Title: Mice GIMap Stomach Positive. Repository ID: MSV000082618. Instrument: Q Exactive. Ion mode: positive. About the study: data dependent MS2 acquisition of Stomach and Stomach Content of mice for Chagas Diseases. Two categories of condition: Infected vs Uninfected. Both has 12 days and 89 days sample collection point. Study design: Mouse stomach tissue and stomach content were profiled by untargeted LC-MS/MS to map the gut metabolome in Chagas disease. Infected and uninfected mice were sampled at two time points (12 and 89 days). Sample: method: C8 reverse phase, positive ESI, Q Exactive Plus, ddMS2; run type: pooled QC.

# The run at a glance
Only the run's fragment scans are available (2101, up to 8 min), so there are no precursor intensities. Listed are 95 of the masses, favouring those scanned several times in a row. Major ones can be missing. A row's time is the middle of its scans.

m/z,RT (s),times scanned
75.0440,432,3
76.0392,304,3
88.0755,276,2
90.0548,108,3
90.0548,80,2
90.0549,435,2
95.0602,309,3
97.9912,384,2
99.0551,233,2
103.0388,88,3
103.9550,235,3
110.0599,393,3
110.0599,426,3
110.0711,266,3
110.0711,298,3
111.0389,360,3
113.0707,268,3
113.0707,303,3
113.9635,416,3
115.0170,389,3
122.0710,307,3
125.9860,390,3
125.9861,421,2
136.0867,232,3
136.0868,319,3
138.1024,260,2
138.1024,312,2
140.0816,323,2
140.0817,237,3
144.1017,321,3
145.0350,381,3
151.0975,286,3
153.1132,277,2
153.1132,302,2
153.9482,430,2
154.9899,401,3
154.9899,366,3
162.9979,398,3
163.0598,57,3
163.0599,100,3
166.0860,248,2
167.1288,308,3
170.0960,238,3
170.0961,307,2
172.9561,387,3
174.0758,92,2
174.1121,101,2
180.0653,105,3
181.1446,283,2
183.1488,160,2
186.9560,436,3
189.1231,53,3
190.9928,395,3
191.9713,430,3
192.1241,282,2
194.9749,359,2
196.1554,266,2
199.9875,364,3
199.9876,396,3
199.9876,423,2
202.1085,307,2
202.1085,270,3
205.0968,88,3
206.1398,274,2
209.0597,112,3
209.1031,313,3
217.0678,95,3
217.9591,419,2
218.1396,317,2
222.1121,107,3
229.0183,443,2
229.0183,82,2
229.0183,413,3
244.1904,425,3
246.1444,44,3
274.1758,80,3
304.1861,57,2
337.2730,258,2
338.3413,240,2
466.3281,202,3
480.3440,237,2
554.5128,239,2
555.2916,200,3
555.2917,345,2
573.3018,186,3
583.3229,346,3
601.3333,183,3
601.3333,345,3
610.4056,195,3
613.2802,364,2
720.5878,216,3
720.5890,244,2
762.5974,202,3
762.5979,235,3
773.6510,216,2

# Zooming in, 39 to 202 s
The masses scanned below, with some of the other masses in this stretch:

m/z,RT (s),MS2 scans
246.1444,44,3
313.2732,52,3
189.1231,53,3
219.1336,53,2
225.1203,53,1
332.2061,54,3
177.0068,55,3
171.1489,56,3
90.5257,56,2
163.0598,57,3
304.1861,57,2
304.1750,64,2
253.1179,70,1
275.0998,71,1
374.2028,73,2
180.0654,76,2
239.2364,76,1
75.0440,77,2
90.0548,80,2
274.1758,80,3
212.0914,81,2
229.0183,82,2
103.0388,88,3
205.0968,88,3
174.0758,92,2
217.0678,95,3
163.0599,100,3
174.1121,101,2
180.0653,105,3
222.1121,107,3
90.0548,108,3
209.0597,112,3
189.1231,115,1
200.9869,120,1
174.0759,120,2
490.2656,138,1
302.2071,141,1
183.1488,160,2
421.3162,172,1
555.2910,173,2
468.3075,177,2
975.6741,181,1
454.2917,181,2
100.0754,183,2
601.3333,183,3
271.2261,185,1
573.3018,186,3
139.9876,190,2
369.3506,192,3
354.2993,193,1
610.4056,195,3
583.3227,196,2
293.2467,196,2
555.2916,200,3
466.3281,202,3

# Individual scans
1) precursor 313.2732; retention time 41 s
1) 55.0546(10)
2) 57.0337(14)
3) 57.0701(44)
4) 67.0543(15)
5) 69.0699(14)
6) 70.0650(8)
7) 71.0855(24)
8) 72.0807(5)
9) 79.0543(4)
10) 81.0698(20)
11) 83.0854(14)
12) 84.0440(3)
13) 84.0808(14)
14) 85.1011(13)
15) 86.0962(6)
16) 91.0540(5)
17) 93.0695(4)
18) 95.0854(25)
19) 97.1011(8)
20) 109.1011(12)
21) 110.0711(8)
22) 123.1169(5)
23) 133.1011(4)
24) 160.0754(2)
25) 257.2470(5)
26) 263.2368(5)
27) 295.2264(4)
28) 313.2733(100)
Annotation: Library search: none. No confident formula. Small ions: 123.1169 C9H15+, 110.0711 C5H8N3+, 109.1011 C8H13+, 97.1011 C7H13+, 95.0854 C7H11+, 93.0695 C7H9+, 91.0540 C7H7+, 86.0962 C5H12N+, 85.1011 C6H13+, 84.0808 C5H10N+, 84.0440 C4H6NO+, 83.0854 C6H11+, 81.0698 C6H9+, 79.0543 C6H7+, 72.0807 C4H10N+, 71.0855 C5H11+, 70.0650 C4H8N+, 69.0699 C5H9+, 67.0543 C5H7+, 57.0701 C4H9+, 57.0337 C3H5O+, 55.0546 C4H7+.

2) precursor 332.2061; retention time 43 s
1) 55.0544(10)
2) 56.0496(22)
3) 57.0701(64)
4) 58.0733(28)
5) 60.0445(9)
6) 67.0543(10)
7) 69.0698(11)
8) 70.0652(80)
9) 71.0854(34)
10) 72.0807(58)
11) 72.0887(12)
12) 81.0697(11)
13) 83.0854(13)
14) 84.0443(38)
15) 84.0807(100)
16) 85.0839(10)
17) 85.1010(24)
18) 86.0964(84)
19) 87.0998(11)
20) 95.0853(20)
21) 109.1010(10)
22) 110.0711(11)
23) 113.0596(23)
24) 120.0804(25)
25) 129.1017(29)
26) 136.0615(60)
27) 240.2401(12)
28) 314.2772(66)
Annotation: Tentative composition C16H30NO6+. A better scan would help confirm this. Estimated probability 0.69.
Peak formulas, by exact mass:
  55.0544 C4H7+
  56.0496 C3H6N+
  57.0701 C4H9+
  60.0445 C2H6NO+
  67.0543 C5H7+
  69.0698 C5H9+
  70.0652 C4H8N+
  71.0854 C5H11+
  72.0807 C4H10N+
  81.0697 C6H9+
  83.0854 C6H11+
  84.0443 C4H6NO+
  84.0807 C5H10N+
  85.1010 C6H13+
  86.0964 C5H12N+
  95.0853 C7H11+
  109.1010 C8H13+
  113.0596 C6H9O2+
  120.0804 C8H10N+

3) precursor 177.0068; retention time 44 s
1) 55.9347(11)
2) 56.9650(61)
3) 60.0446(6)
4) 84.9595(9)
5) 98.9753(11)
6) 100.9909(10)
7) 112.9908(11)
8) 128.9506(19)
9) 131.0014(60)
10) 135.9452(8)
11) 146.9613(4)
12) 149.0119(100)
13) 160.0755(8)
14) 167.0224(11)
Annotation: Likely inorganic or metal-containing ion. Estimated probability 0.80.

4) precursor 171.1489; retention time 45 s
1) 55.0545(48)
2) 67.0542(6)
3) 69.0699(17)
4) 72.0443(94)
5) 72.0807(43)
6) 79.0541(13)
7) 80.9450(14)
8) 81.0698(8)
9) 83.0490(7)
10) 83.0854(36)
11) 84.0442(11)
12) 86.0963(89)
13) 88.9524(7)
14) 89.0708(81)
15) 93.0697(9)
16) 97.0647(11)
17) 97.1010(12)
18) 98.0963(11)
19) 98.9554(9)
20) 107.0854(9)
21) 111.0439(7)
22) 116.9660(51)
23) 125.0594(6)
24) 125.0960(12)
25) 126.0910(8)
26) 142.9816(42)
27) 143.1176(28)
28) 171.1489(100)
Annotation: C9H19N2O+; most likely C9H18N2O as [M+H]+. No structure assigned. Estimated probability 0.89.
Peak formulas, by exact mass:
  55.0545 C4H7+
  67.0542 C5H7+
  69.0699 C5H9+
  72.0443 C3H6NO+
  72.0807 C4H10N+
  79.0541 C6H7+
  81.0698 C6H9+
  83.0490 C5H7O+
  83.0854 C6H11+
  84.0442 C4H6NO+
  86.0963 C5H12N+
  89.0708 C3H9N2O+
  93.0697 C7H9+
  97.0647 C6H9O+
  97.1010 C7H13+
  98.0963 C6H12N+
  107.0854 C8H11+
  125.0960 C8H13O+
  126.0910 C7H12NO+
  143.1176 C7H15N2O+
  171.1489 C9H19N2O+ precursor
Chance of each structure for C9H18N2O [M+H]+:
  3-Cyclohexyl-1,1-dimethylurea, CN(C)C(=O)NC1CCCCC1 (0.15)
  [(E)-hex-2-enyl] N,N-dimethylcarbamimidate, CCCC=CCOC(=N)N(C)C (0.04)
  not listed (0.81)

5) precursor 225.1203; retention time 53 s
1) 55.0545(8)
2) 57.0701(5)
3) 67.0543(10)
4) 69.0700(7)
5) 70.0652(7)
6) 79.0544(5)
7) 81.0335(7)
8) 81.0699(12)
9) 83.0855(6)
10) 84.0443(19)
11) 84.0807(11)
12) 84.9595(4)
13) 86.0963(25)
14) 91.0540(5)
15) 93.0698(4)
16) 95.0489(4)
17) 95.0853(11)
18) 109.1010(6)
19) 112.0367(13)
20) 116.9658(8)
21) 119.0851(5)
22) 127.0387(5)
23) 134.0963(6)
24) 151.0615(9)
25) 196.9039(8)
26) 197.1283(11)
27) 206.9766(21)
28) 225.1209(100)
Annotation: C9H18N2NaO3+; most likely C9H18N2O3 as [M+Na]+. No structure assigned. A better scan would help confirm this. Estimated probability 0.79.
Peak formulas, by exact mass:
  55.0545 C4H7+
  57.0701 C4H9+
  67.0543 C5H7+
  69.0700 C5H9+
  70.0652 C4H8N+
  79.0544 C6H7+
  81.0335 C5H5O+
  81.0699 C6H9+
  83.0855 C6H11+
  84.0443 C4H6NO+
  84.0807 C5H10N+
  86.0963 C5H12N+
  91.0540 C7H7+
  93.0698 C7H9+
  95.0489 C6H7O+
  95.0853 C7H11+
  109.1010 C8H13+
  112.0367 C3H7NNaO2+
  119.0851 C9H11+
  127.0387 C6H7O3+
  134.0963 C9H12N+
  225.1209 C9H18N2NaO3+ precursor

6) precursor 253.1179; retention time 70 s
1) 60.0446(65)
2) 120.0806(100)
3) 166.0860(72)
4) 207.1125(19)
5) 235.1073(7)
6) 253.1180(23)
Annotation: Tentative: Ser-phe (C12H16N2O4, [M+H]+), NC(CO)C(=O)NC(Cc1ccccc1)C(=O)O, or a close isomer.
Peak formulas, by exact mass:
  60.0446 C2H6NO+
  120.0806 C8H10N+
  166.0860 C9H12NO2+
  207.1125 C11H15N2O2+
  235.1073 C12H15N2O3+
  253.1180 C12H17N2O4+ precursor

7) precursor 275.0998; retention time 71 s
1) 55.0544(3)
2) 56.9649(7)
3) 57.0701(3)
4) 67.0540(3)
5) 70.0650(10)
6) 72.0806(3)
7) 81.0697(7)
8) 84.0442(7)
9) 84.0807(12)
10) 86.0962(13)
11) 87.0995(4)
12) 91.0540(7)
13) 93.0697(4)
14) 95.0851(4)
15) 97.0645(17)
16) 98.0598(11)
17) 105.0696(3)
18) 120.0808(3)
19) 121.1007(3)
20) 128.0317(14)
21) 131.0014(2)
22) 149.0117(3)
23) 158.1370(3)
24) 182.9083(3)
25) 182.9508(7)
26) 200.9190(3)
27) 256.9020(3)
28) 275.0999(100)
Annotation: Appears at about the same time as scan 6, and together they fit one molecule, C12H16N2O4, as [M+H]+ there and [M+Na]+ here. From this scan alone: Tentatively H-Phe-Ser-OH, NC(Cc1ccccc1)C(=O)NC(CO)C(=O)O or a related isomer (C12H16N2O4, [M+Na]+). Estimated probability 0.65.
Peak formulas, by exact mass:
  55.0544 C4H7+
  57.0701 C4H9+
  67.0540 C5H7+
  70.0650 C4H8N+
  72.0806 C4H10N+
  81.0697 C6H9+
  84.0442 C4H6NO+
  84.0807 C5H10N+
  86.0962 C5H12N+
  91.0540 C7H7+
  93.0697 C7H9+
  95.0851 C7H11+
  97.0645 C6H9O+
  98.0598 C5H8NO+
  105.0696 C8H9+
  120.0808 C8H10N+
  121.1007 C9H13+
  128.0317 C3H7NNaO3+
  275.0999 C12H16N2NaO4+ precursor

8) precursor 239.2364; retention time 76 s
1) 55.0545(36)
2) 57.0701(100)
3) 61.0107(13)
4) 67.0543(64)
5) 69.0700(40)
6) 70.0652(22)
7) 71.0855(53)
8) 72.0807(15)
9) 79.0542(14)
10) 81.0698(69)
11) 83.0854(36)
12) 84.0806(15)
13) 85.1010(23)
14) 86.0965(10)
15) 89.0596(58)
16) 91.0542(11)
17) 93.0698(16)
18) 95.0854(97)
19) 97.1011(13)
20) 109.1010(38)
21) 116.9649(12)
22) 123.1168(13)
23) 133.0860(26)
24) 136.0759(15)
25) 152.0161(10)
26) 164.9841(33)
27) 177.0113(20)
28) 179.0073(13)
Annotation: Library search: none. No confident formula. Small ions: 123.1168 C9H15+, 109.1010 C8H13+, 97.1011 C7H13+, 95.0854 C7H11+, 85.1010 C6H13+, 83.0854 C6H11+, 81.0698 C6H9+, 71.0855 C5H11+, 69.0700 C5H9+, 67.0543 C5H7+, 57.0701 C4H9+, 55.0545 C4H7+.

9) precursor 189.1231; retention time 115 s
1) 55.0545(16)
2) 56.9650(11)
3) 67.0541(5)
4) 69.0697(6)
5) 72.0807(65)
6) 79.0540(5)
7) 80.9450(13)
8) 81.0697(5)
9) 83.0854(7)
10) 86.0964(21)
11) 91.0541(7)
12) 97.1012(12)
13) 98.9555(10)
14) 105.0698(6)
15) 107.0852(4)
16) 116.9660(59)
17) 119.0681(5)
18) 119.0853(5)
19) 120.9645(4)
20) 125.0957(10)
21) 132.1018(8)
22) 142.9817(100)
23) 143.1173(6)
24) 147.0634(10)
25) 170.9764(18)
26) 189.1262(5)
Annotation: C8H17N2O3+; most likely C8H16N2O3 as [M+H]+. No structure assigned. Much of the strong signal is not assigned to this ion.

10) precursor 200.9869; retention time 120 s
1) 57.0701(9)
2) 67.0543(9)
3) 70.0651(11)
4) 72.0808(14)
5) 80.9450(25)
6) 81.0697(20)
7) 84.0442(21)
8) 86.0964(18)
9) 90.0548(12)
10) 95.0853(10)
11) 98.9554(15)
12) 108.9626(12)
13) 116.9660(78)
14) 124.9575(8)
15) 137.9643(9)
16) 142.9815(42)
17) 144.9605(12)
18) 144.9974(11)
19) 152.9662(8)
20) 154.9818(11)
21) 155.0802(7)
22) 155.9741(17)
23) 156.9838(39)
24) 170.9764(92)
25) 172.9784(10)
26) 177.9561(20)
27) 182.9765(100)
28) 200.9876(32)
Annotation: Likely inorganic or metal-containing ion. Estimated probability 0.80.

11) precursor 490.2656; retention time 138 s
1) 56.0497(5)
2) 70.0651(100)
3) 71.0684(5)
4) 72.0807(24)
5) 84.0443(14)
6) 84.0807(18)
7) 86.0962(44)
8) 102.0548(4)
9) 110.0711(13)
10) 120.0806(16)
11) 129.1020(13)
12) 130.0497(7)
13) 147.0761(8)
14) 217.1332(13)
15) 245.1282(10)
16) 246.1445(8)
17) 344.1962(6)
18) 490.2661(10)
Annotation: C24H36N5O6+; most likely C24H35N5O6 as [M+H]+. No structure assigned. A better scan would help confirm this. Estimated probability 0.92.
Peak formulas, by exact mass:
  56.0497 C3H6N+
  70.0651 C4H8N+
  72.0807 C4H10N+
  84.0443 C4H6NO+
  84.0807 C5H10N+
  86.0962 C5H12N+
  102.0548 C4H8NO2+
  110.0711 C5H8N3+
  120.0806 C8H10N+
  129.1020 C6H13N2O+
  130.0497 C5H8NO3+
  147.0761 C5H11N2O3+
  217.1332 C13H17N2O+
  245.1282 C14H17N2O2+
  246.1445 C10H20N3O4+
  344.1962 C19H26N3O3+
  490.2661 C24H36N5O6+ precursor
Chance of each structure for C24H35N5O6 [M+H]+:
  CC(C)C(NC(=O)C(Cc1ccccc1)NC(=O)C1CCCN1)C(=O)NC(CCC(N)=O)C(=O)O (in silico) (0.20)
  not listed (0.80)

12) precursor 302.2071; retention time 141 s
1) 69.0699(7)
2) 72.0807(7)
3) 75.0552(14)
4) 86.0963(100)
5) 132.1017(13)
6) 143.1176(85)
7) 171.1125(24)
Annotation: C14H28N3O4+; most likely C14H27N3O4 as [M+H]+. No structure assigned. Estimated probability 0.99.
Peak formulas, by exact mass:
  69.0699 C5H9+
  72.0807 C4H10N+
  75.0552 C2H7N2O+
  86.0963 C5H12N+
  132.1017 C6H14NO2+
  143.1176 C7H15N2O+
  171.1125 C8H15N2O2+
Chance of each structure for C14H27N3O4 [M+H]+:
  Gly-Ile-Ile, CCC(C)C(NC(=O)C(NC(=O)CN)C(C)CC)C(=O)O (0.17)
  Gly-Leu-Ile, CCC(C)C(NC(=O)C(CC(C)C)NC(=O)CN)C(=O)O (0.05)
  Gly-Ile-Leu, CCC(C)C(NC(=O)CN)C(=O)NC(CC(C)C)C(=O)O (0.04)
  not listed (0.74)

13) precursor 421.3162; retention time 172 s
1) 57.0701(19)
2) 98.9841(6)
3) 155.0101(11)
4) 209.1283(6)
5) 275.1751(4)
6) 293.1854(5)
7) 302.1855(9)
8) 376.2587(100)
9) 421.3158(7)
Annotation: Tentative composition C23H41N4O3+. Estimated probability 0.67.
Peak formulas, by exact mass:
  57.0701 C4H9+
  209.1283 C11H17N2O2+
  275.1751 C16H23N2O2+
  293.1854 C16H25N2O3+
  376.2587 C21H34N3O3+
  421.3158 C23H41N4O3+ precursor

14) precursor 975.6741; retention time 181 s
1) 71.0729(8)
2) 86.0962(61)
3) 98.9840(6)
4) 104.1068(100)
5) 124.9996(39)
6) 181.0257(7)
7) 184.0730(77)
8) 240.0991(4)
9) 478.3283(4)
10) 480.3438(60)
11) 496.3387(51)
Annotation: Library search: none. No confident formula. Small ions: 104.1068 C5H14NO+, 86.0962 C5H12N+.

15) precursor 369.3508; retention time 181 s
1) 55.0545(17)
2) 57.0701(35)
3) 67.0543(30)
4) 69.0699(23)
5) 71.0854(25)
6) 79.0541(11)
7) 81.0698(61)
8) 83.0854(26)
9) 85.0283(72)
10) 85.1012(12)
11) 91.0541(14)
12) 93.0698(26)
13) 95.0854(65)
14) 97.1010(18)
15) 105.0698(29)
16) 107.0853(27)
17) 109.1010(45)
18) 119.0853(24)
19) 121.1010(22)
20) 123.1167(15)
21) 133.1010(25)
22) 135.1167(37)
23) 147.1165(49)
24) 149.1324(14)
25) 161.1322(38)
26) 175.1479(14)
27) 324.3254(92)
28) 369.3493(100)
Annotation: Ion formula C27H45+; adduct and structure open. Estimated probability 1.00.
Peak formulas, by exact mass:
  55.0545 C4H7+
  57.0701 C4H9+
  67.0543 C5H7+
  69.0699 C5H9+
  71.0854 C5H11+
  79.0541 C6H7+
  81.0698 C6H9+
  83.0854 C6H11+
  85.1012 C6H13+
  91.0541 C7H7+
  93.0698 C7H9+
  95.0854 C7H11+
  97.1010 C7H13+
  105.0698 C8H9+
  107.0853 C8H11+
  109.1010 C8H13+
  119.0853 C9H11+
  121.1010 C9H13+
  123.1167 C9H15+
  133.1010 C10H13+
  135.1167 C10H15+
  147.1165 C11H15+
  149.1324 C11H17+
  161.1322 C12H17+
  175.1479 C13H19+
  369.3493 C27H45+ precursor
Chance of each structure:
  Cholestan-3-One, CC(C)CCCC(C)C1CCC2C3CCC4CC(=O)CCC4(C)C3CCC12C as [M+H-H2O]+ (0.18)
  5-beta-cholestan-3-beta,6-beta-diol, CC(C)CCCC(C)C1CCC2C3CC(O)C4CC(O)CCC4(C)C3CCC12C as [M+H-2H2O]+ (0.07)
  5beta-cholestane-3alpha,7alpha-diol, CC(C)CCCC(C)C1CCC2C3C(O)CC4CC(O)CCC4(C)C3CCC12C as [M+H-2H2O]+ (0.06)
  5alpha-Hydroxycholesterol, CC(C)CCCC(C)C1CCC2C3CCC4(O)CC(O)CCC4(C)C3CCC12C as [M+H-2H2O]+ (0.06)
  CC(C)CCCC(C)C1CCC2C3CCC4CC(O)CC(O)C4(C)C3CCC12C as [M+H-2H2O]+ (0.05)
  not listed (0.58)

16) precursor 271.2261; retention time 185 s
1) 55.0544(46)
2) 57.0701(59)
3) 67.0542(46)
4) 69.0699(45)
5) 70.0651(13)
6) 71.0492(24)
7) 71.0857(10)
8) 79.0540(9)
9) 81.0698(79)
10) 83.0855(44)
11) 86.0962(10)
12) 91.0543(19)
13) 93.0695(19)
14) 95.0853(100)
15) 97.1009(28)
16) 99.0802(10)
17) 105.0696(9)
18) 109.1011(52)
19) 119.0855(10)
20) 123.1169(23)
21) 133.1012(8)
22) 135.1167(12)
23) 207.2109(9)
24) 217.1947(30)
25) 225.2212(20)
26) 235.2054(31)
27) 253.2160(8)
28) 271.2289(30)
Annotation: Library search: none. No confident formula. Losses from the precursor: 2 H2O to 235.2054, CH2O2 to 225.2212, 3 H2O to 217.1947. Small ions: 123.1169 C9H15+, 109.1011 C8H13+, 99.0802 C6H11O+, 97.1009 C7H13+, 95.0853 C7H11+, 83.0855 C6H11+, 81.0698 C6H9+, 71.0857 C5H11+, 71.0492 C4H7O+, 70.0651 C4H8N+, 69.0699 C5H9+, 67.0542 C5H7+, 57.0701 C4H9+, 55.0544 C4H7+.

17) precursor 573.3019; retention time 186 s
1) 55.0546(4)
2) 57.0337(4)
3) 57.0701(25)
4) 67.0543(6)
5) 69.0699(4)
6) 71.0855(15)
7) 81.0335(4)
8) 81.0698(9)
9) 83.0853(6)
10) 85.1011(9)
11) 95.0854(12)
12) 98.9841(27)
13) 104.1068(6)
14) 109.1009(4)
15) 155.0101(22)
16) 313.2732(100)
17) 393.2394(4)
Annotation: Tentatively the lipid LPI 16:0 (C25H49O12P, [M+H]+). Estimated probability 0.61.
Peak formulas, by exact mass:
  55.0546 C4H7+
  57.0337 C3H5O+
  57.0701 C4H9+
  67.0543 C5H7+
  69.0699 C5H9+
  71.0855 C5H11+
  81.0335 C5H5O+
  81.0698 C6H9+
  83.0853 C6H11+
  85.1011 C6H13+
  95.0854 C7H11+
  98.9841 H4O4P+
  109.1009 C8H13+
  155.0101 C3H8O5P+
  313.2732 C19H37O3+
  393.2394 C19H38O6P+

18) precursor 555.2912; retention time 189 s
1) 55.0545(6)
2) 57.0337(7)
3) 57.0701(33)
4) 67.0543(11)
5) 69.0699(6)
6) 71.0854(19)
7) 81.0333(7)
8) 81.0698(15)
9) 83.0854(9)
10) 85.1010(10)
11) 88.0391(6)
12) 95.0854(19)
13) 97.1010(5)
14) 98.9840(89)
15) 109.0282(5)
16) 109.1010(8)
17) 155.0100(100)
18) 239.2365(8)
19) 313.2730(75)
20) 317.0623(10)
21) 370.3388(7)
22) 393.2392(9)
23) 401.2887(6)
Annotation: Probably LPI 16:0, C25H49O12P, as [M+H-H2O]+. Estimated probability 0.90.
Peak formulas, by exact mass:
  55.0545 C4H7+
  57.0337 C3H5O+
  57.0701 C4H9+
  67.0543 C5H7+
  69.0699 C5H9+
  71.0854 C5H11+
  81.0333 C5H5O+
  81.0698 C6H9+
  83.0854 C6H11+
  85.1010 C6H13+
  95.0854 C7H11+
  97.1010 C7H13+
  98.9840 H4O4P+
  109.0282 C6H5O2+
  109.1010 C8H13+
  155.0100 C3H8O5P+
  239.2365 C16H31O+
  313.2730 C19H37O3+
  317.0623 C9H18O10P+
  393.2392 C19H38O6P+
  401.2887 C22H41O6+

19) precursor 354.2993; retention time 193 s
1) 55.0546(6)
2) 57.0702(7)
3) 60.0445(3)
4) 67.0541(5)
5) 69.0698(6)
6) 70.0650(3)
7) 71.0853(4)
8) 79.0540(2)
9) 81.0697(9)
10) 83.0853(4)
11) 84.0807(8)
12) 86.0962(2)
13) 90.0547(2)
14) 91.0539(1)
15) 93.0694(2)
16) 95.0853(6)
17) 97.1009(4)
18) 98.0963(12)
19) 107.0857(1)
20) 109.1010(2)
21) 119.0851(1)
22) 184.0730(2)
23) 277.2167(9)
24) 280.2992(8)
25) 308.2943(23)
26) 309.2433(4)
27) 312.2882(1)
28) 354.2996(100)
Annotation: Tentatively the lipid FA 18:1 amide of alanine (C21H39NO3, [M+H]+). Estimated probability 0.59.
Peak formulas, by exact mass:
  55.0546 C4H7+
  57.0702 C4H9+
  60.0445 C2H6NO+
  67.0541 C5H7+
  69.0698 C5H9+
  70.0650 C4H8N+
  71.0853 C5H11+
  79.0540 C6H7+
  81.0697 C6H9+
  83.0853 C6H11+
  84.0807 C5H10N+
  86.0962 C5H12N+
  90.0547 C3H8NO2+
  91.0539 C7H7+
  93.0694 C7H9+
  95.0853 C7H11+
  97.1009 C7H13+
  98.0963 C6H12N+
  107.0857 C8H11+
  109.1010 C8H13+
  119.0851 C9H11+
  277.2167 C18H29O2+
  280.2992 C19H38N+
  308.2943 C20H38NO+
  312.2882 C19H38NO2+
  354.2996 C21H40NO3+ precursor

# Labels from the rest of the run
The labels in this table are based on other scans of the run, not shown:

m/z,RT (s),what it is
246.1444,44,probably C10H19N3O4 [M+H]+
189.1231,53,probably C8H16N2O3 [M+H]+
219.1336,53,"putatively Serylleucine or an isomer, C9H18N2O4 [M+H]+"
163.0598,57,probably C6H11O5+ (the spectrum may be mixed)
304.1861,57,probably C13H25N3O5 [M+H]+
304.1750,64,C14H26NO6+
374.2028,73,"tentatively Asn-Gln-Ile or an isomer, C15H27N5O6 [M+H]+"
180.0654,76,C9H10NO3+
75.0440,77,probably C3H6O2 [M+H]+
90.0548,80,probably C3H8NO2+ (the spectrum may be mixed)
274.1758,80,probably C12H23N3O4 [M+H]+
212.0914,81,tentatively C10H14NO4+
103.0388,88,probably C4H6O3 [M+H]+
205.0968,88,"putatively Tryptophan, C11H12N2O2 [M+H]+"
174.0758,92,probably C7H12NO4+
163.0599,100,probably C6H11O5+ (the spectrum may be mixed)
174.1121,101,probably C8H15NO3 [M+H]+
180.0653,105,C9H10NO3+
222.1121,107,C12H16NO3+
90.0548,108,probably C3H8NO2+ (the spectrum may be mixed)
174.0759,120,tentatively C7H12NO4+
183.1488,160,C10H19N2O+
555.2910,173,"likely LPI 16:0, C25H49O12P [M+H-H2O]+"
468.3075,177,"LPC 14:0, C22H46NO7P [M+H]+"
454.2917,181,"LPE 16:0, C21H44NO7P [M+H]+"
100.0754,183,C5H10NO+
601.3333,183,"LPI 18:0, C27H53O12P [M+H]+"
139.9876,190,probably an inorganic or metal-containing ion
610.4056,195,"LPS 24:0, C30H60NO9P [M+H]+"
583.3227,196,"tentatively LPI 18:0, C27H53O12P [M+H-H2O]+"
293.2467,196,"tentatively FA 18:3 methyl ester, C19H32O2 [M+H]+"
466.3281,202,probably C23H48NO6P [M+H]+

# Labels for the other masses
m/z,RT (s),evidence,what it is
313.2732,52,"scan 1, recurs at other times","unknown (perhaps background, or a peak's tail)"
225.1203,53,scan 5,probably C9H18N2O3 [M+Na]+
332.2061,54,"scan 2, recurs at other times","tentatively C16H30NO6+ (perhaps background, or a peak's tail)"
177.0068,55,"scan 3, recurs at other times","probably an inorganic or metal-containing ion (perhaps background, or a peak's tail)"
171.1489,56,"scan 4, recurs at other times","probably C9H18N2O [M+H]+ (perhaps background, or a peak's tail)"
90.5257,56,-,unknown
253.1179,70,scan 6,"tentatively Ser-phe or an isomer, C12H16N2O4 [M+H]+"
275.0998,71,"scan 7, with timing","tentatively H-Phe-Ser-OH or an isomer, C12H16N2O4 [M+Na]+, though it may just be [M+Na]+ of the molecule that gives 253.1179 (tentatively Ser-phe or an isomer)"
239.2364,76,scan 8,unknown
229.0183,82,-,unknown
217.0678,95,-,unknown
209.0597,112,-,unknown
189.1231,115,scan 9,probably C8H16N2O3 [M+H]+ (the spectrum may be mixed)
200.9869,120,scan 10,probably an inorganic or metal-containing ion
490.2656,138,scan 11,probably C24H35N5O6 [M+H]+
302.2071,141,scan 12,probably C14H27N3O4 [M+H]+
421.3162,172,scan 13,tentatively C23H41N4O3+
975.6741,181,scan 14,unknown
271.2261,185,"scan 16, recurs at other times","unknown (perhaps background, or a peak's tail)"
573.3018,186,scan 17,"tentatively LPI 16:0, C25H49O12P [M+H]+"
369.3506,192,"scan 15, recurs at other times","C27H45+ (perhaps background, or a peak's tail)"
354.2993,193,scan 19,"tentatively FA 18:1 amide of alanine, C21H39NO3 [M+H]+"
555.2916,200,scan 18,"likely LPI 16:0, C25H49O12P [M+H-H2O]+"